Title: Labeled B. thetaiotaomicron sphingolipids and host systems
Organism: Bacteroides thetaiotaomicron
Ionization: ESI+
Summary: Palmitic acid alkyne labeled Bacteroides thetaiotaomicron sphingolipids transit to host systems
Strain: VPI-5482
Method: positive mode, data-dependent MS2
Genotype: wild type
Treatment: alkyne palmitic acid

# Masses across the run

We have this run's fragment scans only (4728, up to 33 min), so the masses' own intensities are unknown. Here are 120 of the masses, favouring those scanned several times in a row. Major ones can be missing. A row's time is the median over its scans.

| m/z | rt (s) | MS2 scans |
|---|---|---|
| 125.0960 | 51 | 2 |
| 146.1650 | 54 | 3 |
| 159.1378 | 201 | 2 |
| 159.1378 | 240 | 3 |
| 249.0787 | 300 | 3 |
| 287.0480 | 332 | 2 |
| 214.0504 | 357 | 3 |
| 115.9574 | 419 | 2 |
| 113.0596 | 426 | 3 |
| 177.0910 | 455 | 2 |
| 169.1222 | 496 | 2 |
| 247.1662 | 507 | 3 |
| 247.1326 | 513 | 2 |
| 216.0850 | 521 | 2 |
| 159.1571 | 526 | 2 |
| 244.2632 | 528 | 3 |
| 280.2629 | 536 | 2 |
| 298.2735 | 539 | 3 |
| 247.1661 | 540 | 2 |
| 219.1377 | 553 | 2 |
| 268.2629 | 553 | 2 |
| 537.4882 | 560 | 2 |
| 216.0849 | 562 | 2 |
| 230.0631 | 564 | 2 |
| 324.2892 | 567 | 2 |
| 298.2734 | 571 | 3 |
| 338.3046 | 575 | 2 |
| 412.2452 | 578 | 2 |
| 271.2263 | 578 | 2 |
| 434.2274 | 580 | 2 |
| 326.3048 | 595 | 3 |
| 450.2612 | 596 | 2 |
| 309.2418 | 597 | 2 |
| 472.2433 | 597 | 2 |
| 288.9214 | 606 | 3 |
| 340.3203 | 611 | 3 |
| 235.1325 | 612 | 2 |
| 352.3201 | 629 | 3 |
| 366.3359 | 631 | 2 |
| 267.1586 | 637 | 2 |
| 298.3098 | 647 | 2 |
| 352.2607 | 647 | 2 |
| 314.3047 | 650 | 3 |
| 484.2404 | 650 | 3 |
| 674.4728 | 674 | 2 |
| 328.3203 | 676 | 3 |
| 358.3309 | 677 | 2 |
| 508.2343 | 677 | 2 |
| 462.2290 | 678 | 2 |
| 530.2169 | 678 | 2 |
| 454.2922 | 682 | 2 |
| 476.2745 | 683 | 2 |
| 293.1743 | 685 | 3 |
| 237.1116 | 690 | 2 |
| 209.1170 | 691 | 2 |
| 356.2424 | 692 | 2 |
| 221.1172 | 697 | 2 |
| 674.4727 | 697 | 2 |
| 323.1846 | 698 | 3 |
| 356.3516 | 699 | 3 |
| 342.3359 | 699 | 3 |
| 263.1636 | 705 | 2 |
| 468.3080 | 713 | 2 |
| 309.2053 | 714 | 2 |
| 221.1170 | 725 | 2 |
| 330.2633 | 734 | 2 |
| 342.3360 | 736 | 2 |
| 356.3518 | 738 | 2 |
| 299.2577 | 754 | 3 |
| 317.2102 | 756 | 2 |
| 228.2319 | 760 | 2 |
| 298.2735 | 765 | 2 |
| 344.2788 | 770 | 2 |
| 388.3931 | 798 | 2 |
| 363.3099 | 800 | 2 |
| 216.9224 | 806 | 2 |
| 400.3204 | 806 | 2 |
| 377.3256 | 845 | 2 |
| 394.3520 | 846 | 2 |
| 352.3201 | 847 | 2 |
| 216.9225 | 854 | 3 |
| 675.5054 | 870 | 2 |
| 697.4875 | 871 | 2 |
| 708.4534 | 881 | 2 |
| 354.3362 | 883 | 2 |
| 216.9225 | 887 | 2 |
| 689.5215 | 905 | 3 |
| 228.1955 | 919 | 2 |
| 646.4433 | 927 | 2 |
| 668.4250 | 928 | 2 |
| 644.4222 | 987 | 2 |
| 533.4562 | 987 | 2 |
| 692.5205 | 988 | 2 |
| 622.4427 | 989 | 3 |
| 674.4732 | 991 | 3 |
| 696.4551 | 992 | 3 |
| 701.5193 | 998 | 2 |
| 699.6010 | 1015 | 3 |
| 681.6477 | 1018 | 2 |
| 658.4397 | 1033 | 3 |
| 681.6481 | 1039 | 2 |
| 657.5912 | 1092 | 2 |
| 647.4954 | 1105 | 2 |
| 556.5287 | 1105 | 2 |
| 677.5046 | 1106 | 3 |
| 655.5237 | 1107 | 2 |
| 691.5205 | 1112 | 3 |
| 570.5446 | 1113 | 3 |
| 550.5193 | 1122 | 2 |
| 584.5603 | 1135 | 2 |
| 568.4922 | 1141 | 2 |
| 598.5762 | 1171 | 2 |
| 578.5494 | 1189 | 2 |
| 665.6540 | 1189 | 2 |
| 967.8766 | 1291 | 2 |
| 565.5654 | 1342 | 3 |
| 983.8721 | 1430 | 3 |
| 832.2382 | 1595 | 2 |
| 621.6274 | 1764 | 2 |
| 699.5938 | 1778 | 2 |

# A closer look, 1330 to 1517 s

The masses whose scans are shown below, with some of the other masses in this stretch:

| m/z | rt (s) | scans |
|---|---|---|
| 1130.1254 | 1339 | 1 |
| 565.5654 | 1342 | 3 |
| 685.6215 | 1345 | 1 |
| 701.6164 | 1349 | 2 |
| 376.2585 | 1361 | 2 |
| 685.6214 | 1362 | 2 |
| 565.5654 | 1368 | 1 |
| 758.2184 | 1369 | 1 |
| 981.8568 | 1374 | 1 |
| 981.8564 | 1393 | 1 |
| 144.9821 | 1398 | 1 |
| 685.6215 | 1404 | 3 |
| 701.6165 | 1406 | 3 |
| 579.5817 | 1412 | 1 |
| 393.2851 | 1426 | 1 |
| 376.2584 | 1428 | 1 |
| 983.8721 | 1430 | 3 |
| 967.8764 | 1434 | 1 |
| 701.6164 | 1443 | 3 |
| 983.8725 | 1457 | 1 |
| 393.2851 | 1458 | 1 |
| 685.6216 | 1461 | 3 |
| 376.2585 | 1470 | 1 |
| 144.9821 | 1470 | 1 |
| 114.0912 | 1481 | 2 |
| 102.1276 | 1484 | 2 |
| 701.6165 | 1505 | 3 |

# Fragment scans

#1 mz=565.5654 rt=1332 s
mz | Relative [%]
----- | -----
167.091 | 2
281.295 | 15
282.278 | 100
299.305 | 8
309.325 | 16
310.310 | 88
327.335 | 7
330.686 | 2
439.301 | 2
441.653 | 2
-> Likely N-[2-(hexadecanoylamino)ethyl]octadecanamide, CCCCCCCCCCCCCCCCCC(=O)NCCNC(=O)CCCCCCCCCCCCCCC or a close isomer (C36H72N2O2, [M+H]+). (p = 0.73).
Peak formulas, by exact mass:
- 281.295: C18H37N2+
- 282.278: C18H36NO+
- 299.305: C18H39N2O+
- 309.325: C20H41N2+
- 310.310: C20H40NO+

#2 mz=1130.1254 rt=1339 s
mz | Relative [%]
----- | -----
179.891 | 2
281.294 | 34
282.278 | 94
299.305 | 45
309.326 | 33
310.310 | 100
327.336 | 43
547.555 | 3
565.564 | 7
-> Comes out with scan 1, and together they fit one molecule, C36H72N2O2, as [M+H]+ there and [2M+H]+ here. The ion is then C72H145N4O4+.
Peak formulas, by exact mass:
- 281.294: C18H37N2+
- 282.278: C18H36NO+
- 299.305: C18H39N2O+
- 309.326: C20H41N2+
- 310.310: C20H40NO+
- 327.336: C20H43N2O+

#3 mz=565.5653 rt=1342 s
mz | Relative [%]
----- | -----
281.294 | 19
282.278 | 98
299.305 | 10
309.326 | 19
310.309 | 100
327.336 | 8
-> Likely N-[2-(hexadecanoylamino)ethyl]octadecanamide, CCCCCCCCCCCCCCCCCC(=O)NCCNC(=O)CCCCCCCCCCCCCCC or a close isomer (C36H72N2O2, [M+H]+). (p = 0.73).
Peak formulas, by exact mass:
- 281.294: C18H37N2+
- 282.278: C18H36NO+
- 299.305: C18H39N2O+
- 309.326: C20H41N2+
- 310.309: C20H40NO+
- 327.336: C20H43N2O+

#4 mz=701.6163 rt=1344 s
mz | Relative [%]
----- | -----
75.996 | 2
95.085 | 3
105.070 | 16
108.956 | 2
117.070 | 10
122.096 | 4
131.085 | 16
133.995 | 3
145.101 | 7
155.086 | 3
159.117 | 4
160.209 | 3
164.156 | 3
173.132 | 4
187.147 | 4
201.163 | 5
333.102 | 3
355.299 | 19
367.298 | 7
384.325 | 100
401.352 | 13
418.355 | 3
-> Ion formula probably C44H81N2O4+. (p = 0.67).
Peak formulas, by exact mass:
- 105.070: C8H9+
- 117.070: C9H9+
- 131.085: C10H11+
- 145.101: C11H13+
- 201.163: C15H21+
- 355.299: C25H39O+
- 384.325: C26H42NO+
- 401.352: C26H45N2O+
Ranked candidates for C44H80N2O4 [M+H]+:
- CCCCCCC(O)CCCCCCCCCCC(=O)NCc1cccc(CNC(=O)CCCCCCCCCCC(O)CCCCCC)c1 0.53
- other 0.47

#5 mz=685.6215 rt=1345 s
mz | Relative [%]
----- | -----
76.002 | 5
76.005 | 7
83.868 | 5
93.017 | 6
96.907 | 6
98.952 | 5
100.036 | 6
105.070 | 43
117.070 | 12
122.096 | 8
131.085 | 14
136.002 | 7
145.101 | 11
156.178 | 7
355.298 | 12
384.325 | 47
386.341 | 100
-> Ion formula probably C44H81N2O3+. (p = 0.67).
Peak formulas, by exact mass:
- 76.002: CH2NO3+
- 105.070: C8H9+
- 117.070: C9H9+
- 122.096: C8H12N+
- 131.085: C10H11+
- 145.101: C11H13+
- 355.298: C25H39O+
- 384.325: C26H42NO+
- 386.341: C26H44NO+
Ranked candidates for C44H80N2O3 [M+H]+:
- CCCCCCCCCCCCCCCCCC(=O)NCc1cccc(CNC(=O)CCCCCCCCCCC(O)CCCCCC)c1 0.15
- CCCCCCCCCCCCCCCCCC(=O)NCc1ccc(CNC(=O)CCCCCCCCCCC(O)CCCCCC)cc1 (in silico) 0.04
- other 0.81

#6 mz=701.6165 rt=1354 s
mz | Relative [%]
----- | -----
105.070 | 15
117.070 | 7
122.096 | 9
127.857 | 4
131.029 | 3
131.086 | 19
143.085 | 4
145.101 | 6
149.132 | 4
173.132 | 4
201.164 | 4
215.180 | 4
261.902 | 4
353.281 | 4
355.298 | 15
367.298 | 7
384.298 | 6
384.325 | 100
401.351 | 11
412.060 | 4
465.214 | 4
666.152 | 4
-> Ion formula probably C44H81N2O4+. (p = 0.67).
Peak formulas, by exact mass:
- 105.070: C8H9+
- 117.070: C9H9+
- 122.096: C8H12N+
- 131.086: C10H11+
- 145.101: C11H13+
- 149.132: C11H17+
- 201.164: C15H21+
- 367.298: C26H39O+
- 384.325: C26H42NO+
- 401.351: C26H45N2O+
Ranked candidates for C44H80N2O4 [M+H]+:
- CCCCCCC(O)CCCCCCCCCCC(=O)NCc1cccc(CNC(=O)CCCCCCCCCCC(O)CCCCCC)c1 0.52
- other 0.48

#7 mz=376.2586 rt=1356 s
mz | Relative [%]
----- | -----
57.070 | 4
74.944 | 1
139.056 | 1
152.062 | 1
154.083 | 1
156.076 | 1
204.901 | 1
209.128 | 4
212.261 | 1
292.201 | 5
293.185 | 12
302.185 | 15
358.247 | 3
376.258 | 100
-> Likely CC(C)(C)C(=O)Nc1cc(NC(=O)C(C)(C)C)cc(NC(=O)C(C)(C)C)c1 (C21H33N3O3, [M+H]+). (p = 0.75).
Peak formulas, by exact mass:
- 57.070: C4H9+
- 156.076: C6H10N3O2+
- 209.128: C11H17N2O2+
- 292.201: C16H26N3O2+ (C5H8O lost)
- 293.185: C16H25N2O3+ (C5H9N lost)
- 302.185: C17H24N3O2+ (C4H10O lost)
- 376.258: C21H34N3O3+ precursor
Ranked candidates for C21H33N3O3 [M+H]+:
- CC(C)(C)C(=O)Nc1cc(NC(=O)C(C)(C)C)cc(NC(=O)C(C)(C)C)c1 0.75
- other 0.25

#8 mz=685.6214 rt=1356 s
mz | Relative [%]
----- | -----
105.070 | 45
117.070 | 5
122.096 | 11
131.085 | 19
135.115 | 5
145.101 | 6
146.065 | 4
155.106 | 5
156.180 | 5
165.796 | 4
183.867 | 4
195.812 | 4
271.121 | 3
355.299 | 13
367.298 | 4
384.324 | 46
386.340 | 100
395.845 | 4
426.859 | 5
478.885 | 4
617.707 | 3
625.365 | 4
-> Ion formula probably C44H81N2O3+. (p = 0.67).
Peak formulas, by exact mass:
- 105.070: C8H9+
- 117.070: C9H9+
- 122.096: C8H12N+
- 131.085: C10H11+
- 145.101: C11H13+
- 155.106: C9H15O2+
- 355.299: C25H39O+
- 386.340: C26H44NO+
Ranked candidates for C44H80N2O3 [M+H]+:
- CCCCCCCCCCCCCCCCCC(=O)NCc1cccc(CNC(=O)CCCCCCCCCCC(O)CCCCCC)c1 0.15
- CCCCCCCCCCCCCCCCCC(=O)NCc1ccc(CNC(=O)CCCCCCCCCCC(O)CCCCCC)cc1 (in silico) 0.04
- other 0.81

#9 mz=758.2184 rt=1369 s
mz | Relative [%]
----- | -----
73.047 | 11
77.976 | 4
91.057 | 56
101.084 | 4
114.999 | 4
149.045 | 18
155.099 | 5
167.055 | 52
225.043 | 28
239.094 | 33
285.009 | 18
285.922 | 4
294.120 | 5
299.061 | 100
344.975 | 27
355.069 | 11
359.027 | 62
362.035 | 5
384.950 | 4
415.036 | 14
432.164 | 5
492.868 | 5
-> Likely siloxane background ion. (p = 0.95)

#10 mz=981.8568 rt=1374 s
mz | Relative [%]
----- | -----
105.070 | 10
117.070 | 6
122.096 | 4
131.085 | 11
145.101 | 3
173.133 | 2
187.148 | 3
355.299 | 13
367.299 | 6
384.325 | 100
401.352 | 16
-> Low-mass fragments fit 131.085 C10H11+, 117.070 C9H9+, 105.070 C8H9+.

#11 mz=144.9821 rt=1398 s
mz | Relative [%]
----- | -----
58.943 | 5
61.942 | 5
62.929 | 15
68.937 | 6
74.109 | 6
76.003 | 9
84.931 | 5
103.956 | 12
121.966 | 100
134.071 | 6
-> Likely inorganic or metal-containing ion. (p = 0.80)

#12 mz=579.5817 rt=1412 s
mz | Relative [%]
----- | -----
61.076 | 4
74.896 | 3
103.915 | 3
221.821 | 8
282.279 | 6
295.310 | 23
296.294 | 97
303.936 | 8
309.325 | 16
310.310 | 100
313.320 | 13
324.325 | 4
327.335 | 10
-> Likely N-[2-(heptadecanoylamino)ethyl]octadecanamide, CCCCCCCCCCCCCCCCCC(=O)NCCNC(=O)CCCCCCCCCCCCCCCC or a close isomer (C37H74N2O2, [M+H]+). (p = 0.74).
Peak formulas, by exact mass:
- 282.279: C18H36NO+
- 295.310: C19H39N2+
- 296.294: C19H38NO+
- 309.325: C20H41N2+
- 310.310: C20H40NO+
- 313.320: C19H41N2O+

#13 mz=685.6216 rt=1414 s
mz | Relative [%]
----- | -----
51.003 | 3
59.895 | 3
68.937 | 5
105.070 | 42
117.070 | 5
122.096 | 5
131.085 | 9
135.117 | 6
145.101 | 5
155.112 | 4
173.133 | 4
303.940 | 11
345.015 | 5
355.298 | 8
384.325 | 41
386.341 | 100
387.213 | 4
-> Low-mass fragments fit 135.117 C10H15+, 131.085 C10H11+, 117.070 C9H9+, 105.070 C8H9+. Candidate ion formulas, none certain: C44H81N2O3+, score 0.33.

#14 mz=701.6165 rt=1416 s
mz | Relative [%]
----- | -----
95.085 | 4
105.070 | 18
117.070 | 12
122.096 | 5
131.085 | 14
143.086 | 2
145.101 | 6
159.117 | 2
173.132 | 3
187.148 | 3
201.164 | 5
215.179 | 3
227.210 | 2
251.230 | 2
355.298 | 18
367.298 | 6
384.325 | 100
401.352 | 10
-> Ion formula probably C44H81N2O4+. (p = 0.67).
Peak formulas, by exact mass:
- 105.070: C8H9+
- 117.070: C9H9+
- 122.096: C8H12N+
- 131.085: C10H11+
- 145.101: C11H13+
- 201.164: C15H21+
- 355.298: C25H39O+
- 384.325: C26H42NO+
- 401.352: C26H45N2O+
Ranked candidates for C44H80N2O4 [M+H]+:
- CCCCCCC(O)CCCCCCCCCCC(=O)NCc1cccc(CNC(=O)CCCCCCCCCCC(O)CCCCCC)c1 0.53
- other 0.47

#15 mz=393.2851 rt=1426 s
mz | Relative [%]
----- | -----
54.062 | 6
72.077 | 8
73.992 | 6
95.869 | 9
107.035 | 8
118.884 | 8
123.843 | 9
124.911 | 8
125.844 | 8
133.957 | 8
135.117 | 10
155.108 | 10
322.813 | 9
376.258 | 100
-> Ion formula probably C21H37N4O3+. This ion alone may not settle the call. (p = 0.57).
Peak formulas, by exact mass:
- 107.035: C4H3N4+
- 135.117: C10H15+
- 376.258: C21H34N3O3+ (NH3 lost)

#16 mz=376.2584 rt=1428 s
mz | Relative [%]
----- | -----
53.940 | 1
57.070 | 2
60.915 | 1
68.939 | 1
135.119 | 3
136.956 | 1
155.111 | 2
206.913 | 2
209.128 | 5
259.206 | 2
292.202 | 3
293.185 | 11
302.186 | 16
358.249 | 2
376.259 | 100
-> Likely CC(C)(C)C(=O)Nc1cc(NC(=O)C(C)(C)C)cc(NC(=O)C(C)(C)C)c1 (C21H33N3O3, [M+H]+). (p = 0.74).
Peak formulas, by exact mass:
- 57.070: C4H9+
- 209.128: C11H17N2O2+
- 259.206: C18H27O+
- 292.202: C16H26N3O2+ (C5H8O lost)
- 293.185: C16H25N2O3+ (C5H9N lost)
- 302.186: C17H24N3O2+ (C4H10O lost)
- 358.249: C21H32N3O2+ (H2O lost)
- 376.259: C21H34N3O3+ precursor
Ranked candidates for C21H33N3O3 [M+H]+:
- CC(C)(C)C(=O)Nc1cc(NC(=O)C(C)(C)C)cc(NC(=O)C(C)(C)C)c1 0.74
- other 0.26

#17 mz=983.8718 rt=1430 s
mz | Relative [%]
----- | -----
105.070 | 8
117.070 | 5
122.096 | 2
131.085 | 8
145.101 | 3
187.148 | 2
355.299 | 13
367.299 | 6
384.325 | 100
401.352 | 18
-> Low-mass fragments fit 131.085 C10H11+, 117.070 C9H9+, 105.070 C8H9+.

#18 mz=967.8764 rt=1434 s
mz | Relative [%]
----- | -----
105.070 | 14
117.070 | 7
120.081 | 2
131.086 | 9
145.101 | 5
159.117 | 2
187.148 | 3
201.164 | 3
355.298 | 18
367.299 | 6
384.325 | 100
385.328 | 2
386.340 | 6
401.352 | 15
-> Low-mass fragments fit 145.101 C11H13+, 131.086 C10H11+, 117.070 C9H9+, 105.070 C8H9+.

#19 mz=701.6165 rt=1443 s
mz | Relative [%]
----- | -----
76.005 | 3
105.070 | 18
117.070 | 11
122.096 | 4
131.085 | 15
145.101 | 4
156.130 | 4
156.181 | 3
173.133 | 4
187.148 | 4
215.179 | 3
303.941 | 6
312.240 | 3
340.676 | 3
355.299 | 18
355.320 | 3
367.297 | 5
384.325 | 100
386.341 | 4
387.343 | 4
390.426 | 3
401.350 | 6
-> Ion formula probably C44H81N2O4+. (p = 0.67).
Peak formulas, by exact mass:
- 105.070: C8H9+
- 117.070: C9H9+
- 131.085: C10H11+
- 145.101: C11H13+
- 355.299: C25H39O+
- 384.325: C26H42NO+
- 386.341: C26H44NO+
Ranked candidates for C44H80N2O4 [M+H]+:
- CCCCCCC(O)CCCCCCCCCCC(=O)NCc1cccc(CNC(=O)CCCCCCCCCCC(O)CCCCCC)c1 0.52
- other 0.48

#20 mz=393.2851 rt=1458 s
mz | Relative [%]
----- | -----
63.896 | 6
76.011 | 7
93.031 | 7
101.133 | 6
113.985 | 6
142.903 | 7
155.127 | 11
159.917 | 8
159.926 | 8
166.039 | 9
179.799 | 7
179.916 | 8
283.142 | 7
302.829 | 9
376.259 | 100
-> Losses from the precursor: NH3 to 376.259. Candidate ion formulas, none certain: C21H37N4O3+, score 0.66. The first would be C21H36N4O3 as [M+H]+.

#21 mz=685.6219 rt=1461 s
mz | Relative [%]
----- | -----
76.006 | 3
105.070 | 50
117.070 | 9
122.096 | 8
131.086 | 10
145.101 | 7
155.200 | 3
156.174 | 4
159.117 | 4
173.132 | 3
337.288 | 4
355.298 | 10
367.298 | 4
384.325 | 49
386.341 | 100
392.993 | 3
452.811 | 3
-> Ion formula probably C44H81N2O3+. (p = 0.67).
Peak formulas, by exact mass:
- 105.070: C8H9+
- 117.070: C9H9+
- 122.096: C8H12N+
- 131.086: C10H11+
- 145.101: C11H13+
- 355.298: C25H39O+
- 384.325: C26H42NO+
- 386.341: C26H44NO+
Ranked candidates for C44H80N2O3 [M+H]+:
- CCCCCCCCCCCCCCCCCC(=O)NCc1cccc(CNC(=O)CCCCCCCCCCC(O)CCCCCC)c1 0.15
- CCCCCCCCCCCCCCCCCC(=O)NCc1ccc(CNC(=O)CCCCCCCCCCC(O)CCCCCC)cc1 (in silico) 0.04
- other 0.81

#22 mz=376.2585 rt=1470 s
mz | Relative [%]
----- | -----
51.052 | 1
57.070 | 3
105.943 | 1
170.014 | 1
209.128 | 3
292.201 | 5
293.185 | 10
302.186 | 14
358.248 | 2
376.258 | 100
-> Likely CC(C)(C)C(=O)Nc1cc(NC(=O)C(C)(C)C)cc(NC(=O)C(C)(C)C)c1 (C21H33N3O3, [M+H]+). (p = 0.76).
Peak formulas, by exact mass:
- 57.070: C4H9+
- 209.128: C11H17N2O2+
- 292.201: C16H26N3O2+ (C5H8O lost)
- 293.185: C16H25N2O3+ (C5H9N lost)
- 302.186: C17H24N3O2+ (C4H10O lost)
- 358.248: C21H32N3O2+ (H2O lost)
- 376.258: C21H34N3O3+ precursor
Ranked candidates for C21H33N3O3 [M+H]+:
- CC(C)(C)C(=O)Nc1cc(NC(=O)C(C)(C)C)cc(NC(=O)C(C)(C)C)c1 0.76
- other 0.24

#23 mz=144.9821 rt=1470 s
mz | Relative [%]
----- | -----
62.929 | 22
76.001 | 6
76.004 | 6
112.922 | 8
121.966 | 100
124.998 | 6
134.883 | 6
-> Likely inorganic or metal-containing ion. (p = 0.65)

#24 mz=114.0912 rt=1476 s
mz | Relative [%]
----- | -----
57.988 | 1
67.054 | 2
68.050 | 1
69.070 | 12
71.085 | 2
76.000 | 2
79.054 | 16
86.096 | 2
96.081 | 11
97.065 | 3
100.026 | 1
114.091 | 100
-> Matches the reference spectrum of Caprolactam. Formula C6H11NO, ion [M+H]+, structure O=C1CCCCCN1.
Peak formulas, by exact mass:
- 67.054: C5H7+ (CH5NO lost)
- 68.050: C4H6N+ (C2H6O lost)
- 69.070: C5H9+ (CH3NO lost)
- 71.085: C5H11+ (HNCO lost)
- 79.054: C6H7+ (H2O + NH3 lost)
- 86.096: C5H12N+ (CO lost)
- 96.081: C6H10N+ (H2O lost)
- 97.065: C6H9O+ (NH3 lost)
- 114.091: C6H12NO+ precursor

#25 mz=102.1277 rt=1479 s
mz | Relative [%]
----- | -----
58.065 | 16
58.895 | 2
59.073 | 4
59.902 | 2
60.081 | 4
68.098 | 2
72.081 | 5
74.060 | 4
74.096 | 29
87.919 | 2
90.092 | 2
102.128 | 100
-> Likely formula C6H15N ([M+H]+, ion C6H16N+). (p = 0.88).
Peak formulas, by exact mass:
- 58.065: C3H8N+ (C3H8 lost)
- 60.081: C3H10N+ (C3H6 lost)
- 72.081: C4H10N+ (C2H6 lost)
- 74.096: C4H12N+ (C2H4 lost)
- 102.128: C6H16N+ precursor
Ranked candidates for C6H15N [M+H]+:
- Triethylamine, CCN(CC)CC 0.59
- other 0.41

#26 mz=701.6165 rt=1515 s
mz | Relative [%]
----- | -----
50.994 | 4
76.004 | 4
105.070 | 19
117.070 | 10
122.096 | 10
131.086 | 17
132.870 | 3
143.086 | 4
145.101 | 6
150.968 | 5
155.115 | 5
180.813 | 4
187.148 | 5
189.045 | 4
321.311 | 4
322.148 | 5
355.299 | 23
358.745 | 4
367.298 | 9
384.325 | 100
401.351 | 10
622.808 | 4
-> Ion formula probably C44H81N2O4+. (p = 0.67).
Peak formulas, by exact mass:
- 105.070: C8H9+
- 117.070: C9H9+
- 122.096: C8H12N+
- 131.086: C10H11+
- 143.086: C11H11+
- 145.101: C11H13+
- 187.148: C14H19+
- 355.299: C25H39O+
- 367.298: C26H39O+
- 384.325: C26H42NO+
Ranked candidates for C44H80N2O4 [M+H]+:
- CCCCCCC(O)CCCCCCCCCCC(=O)NCc1cccc(CNC(=O)CCCCCCCCCCC(O)CCCCCC)c1 0.52
- other 0.48

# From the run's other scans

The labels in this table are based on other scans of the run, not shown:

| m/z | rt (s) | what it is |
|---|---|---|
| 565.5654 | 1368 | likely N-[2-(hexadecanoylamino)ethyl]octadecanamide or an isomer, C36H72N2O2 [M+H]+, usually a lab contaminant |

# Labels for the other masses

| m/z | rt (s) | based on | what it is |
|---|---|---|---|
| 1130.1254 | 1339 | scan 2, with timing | probably [2M+H]+ of the molecule that gives 565.5654 (likely N-[2-(hexadecanoylamino)ethyl]octadecanamide or an isomer), usually a lab contaminant |
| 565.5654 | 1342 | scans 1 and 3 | likely N-[2-(hexadecanoylamino)ethyl]octadecanamide or an isomer, C36H72N2O2 [M+H]+, usually a lab contaminant |
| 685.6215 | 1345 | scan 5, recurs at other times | tentatively C44H81N2O3+ (perhaps background, or a peak's tail) |
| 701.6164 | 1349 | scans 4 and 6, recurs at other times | tentatively C44H81N2O4+ (perhaps background, or a peak's tail) |
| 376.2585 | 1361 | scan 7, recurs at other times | likely CC(C)(C)C(=O)Nc1cc(NC(=O)C(C)(C)C)cc(NC(=O)C(C)(C)C)c1, C21H33N3O3 [M+H]+, usually a lab contaminant (perhaps background, or a peak's tail) |
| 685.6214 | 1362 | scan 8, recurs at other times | tentatively C44H81N2O3+ (perhaps background, or a peak's tail) |
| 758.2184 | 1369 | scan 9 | probably a siloxane background ion |
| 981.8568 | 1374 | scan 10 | not assigned |
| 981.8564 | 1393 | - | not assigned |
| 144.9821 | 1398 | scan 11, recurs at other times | probably an inorganic or metal-containing ion (perhaps background, or a peak's tail) |
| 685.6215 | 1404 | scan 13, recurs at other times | not assigned (perhaps background, or a peak's tail) |
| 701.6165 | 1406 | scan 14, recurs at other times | tentatively C44H81N2O4+ (perhaps background, or a peak's tail) |
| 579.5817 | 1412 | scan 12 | likely N-[2-(heptadecanoylamino)ethyl]octadecanamide or an isomer, C37H74N2O2 [M+H]+, usually a lab contaminant |
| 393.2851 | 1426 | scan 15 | tentatively C21H37N4O3+ |
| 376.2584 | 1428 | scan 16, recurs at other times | likely CC(C)(C)C(=O)Nc1cc(NC(=O)C(C)(C)C)cc(NC(=O)C(C)(C)C)c1, C21H33N3O3 [M+H]+, usually a lab contaminant (perhaps background, or a peak's tail) |
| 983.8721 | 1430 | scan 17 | not assigned |
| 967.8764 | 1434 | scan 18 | not assigned |
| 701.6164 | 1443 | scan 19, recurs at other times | tentatively C44H81N2O4+ (perhaps background, or a peak's tail) |
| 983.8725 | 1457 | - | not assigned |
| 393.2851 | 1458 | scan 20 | not assigned |
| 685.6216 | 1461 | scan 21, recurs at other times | tentatively C44H81N2O3+ (perhaps background, or a peak's tail) |
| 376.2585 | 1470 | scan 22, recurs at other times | likely CC(C)(C)C(=O)Nc1cc(NC(=O)C(C)(C)C)cc(NC(=O)C(C)(C)C)c1, C21H33N3O3 [M+H]+, usually a lab contaminant (perhaps background, or a peak's tail) |
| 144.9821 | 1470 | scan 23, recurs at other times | probably an inorganic or metal-containing ion (perhaps background, or a peak's tail) |
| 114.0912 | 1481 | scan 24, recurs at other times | putatively Caprolactam, C6H11NO [M+H]+, usually a lab contaminant (perhaps background, or a peak's tail) |
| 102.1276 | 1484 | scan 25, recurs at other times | probably C6H15N [M+H]+ (perhaps background, or a peak's tail) |
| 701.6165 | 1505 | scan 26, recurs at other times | tentatively C44H81N2O4+ (perhaps background, or a peak's tail) |

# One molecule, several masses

- At 1342 s, 2 masses probably come from one molecule, likely N-[2-(hexadecanoylamino)ethyl]octadecanamide or an isomer (C36H72N2O2), usually a lab contaminant: 565.5654 [M+H]+ and 1130.1254 [2M+H]+.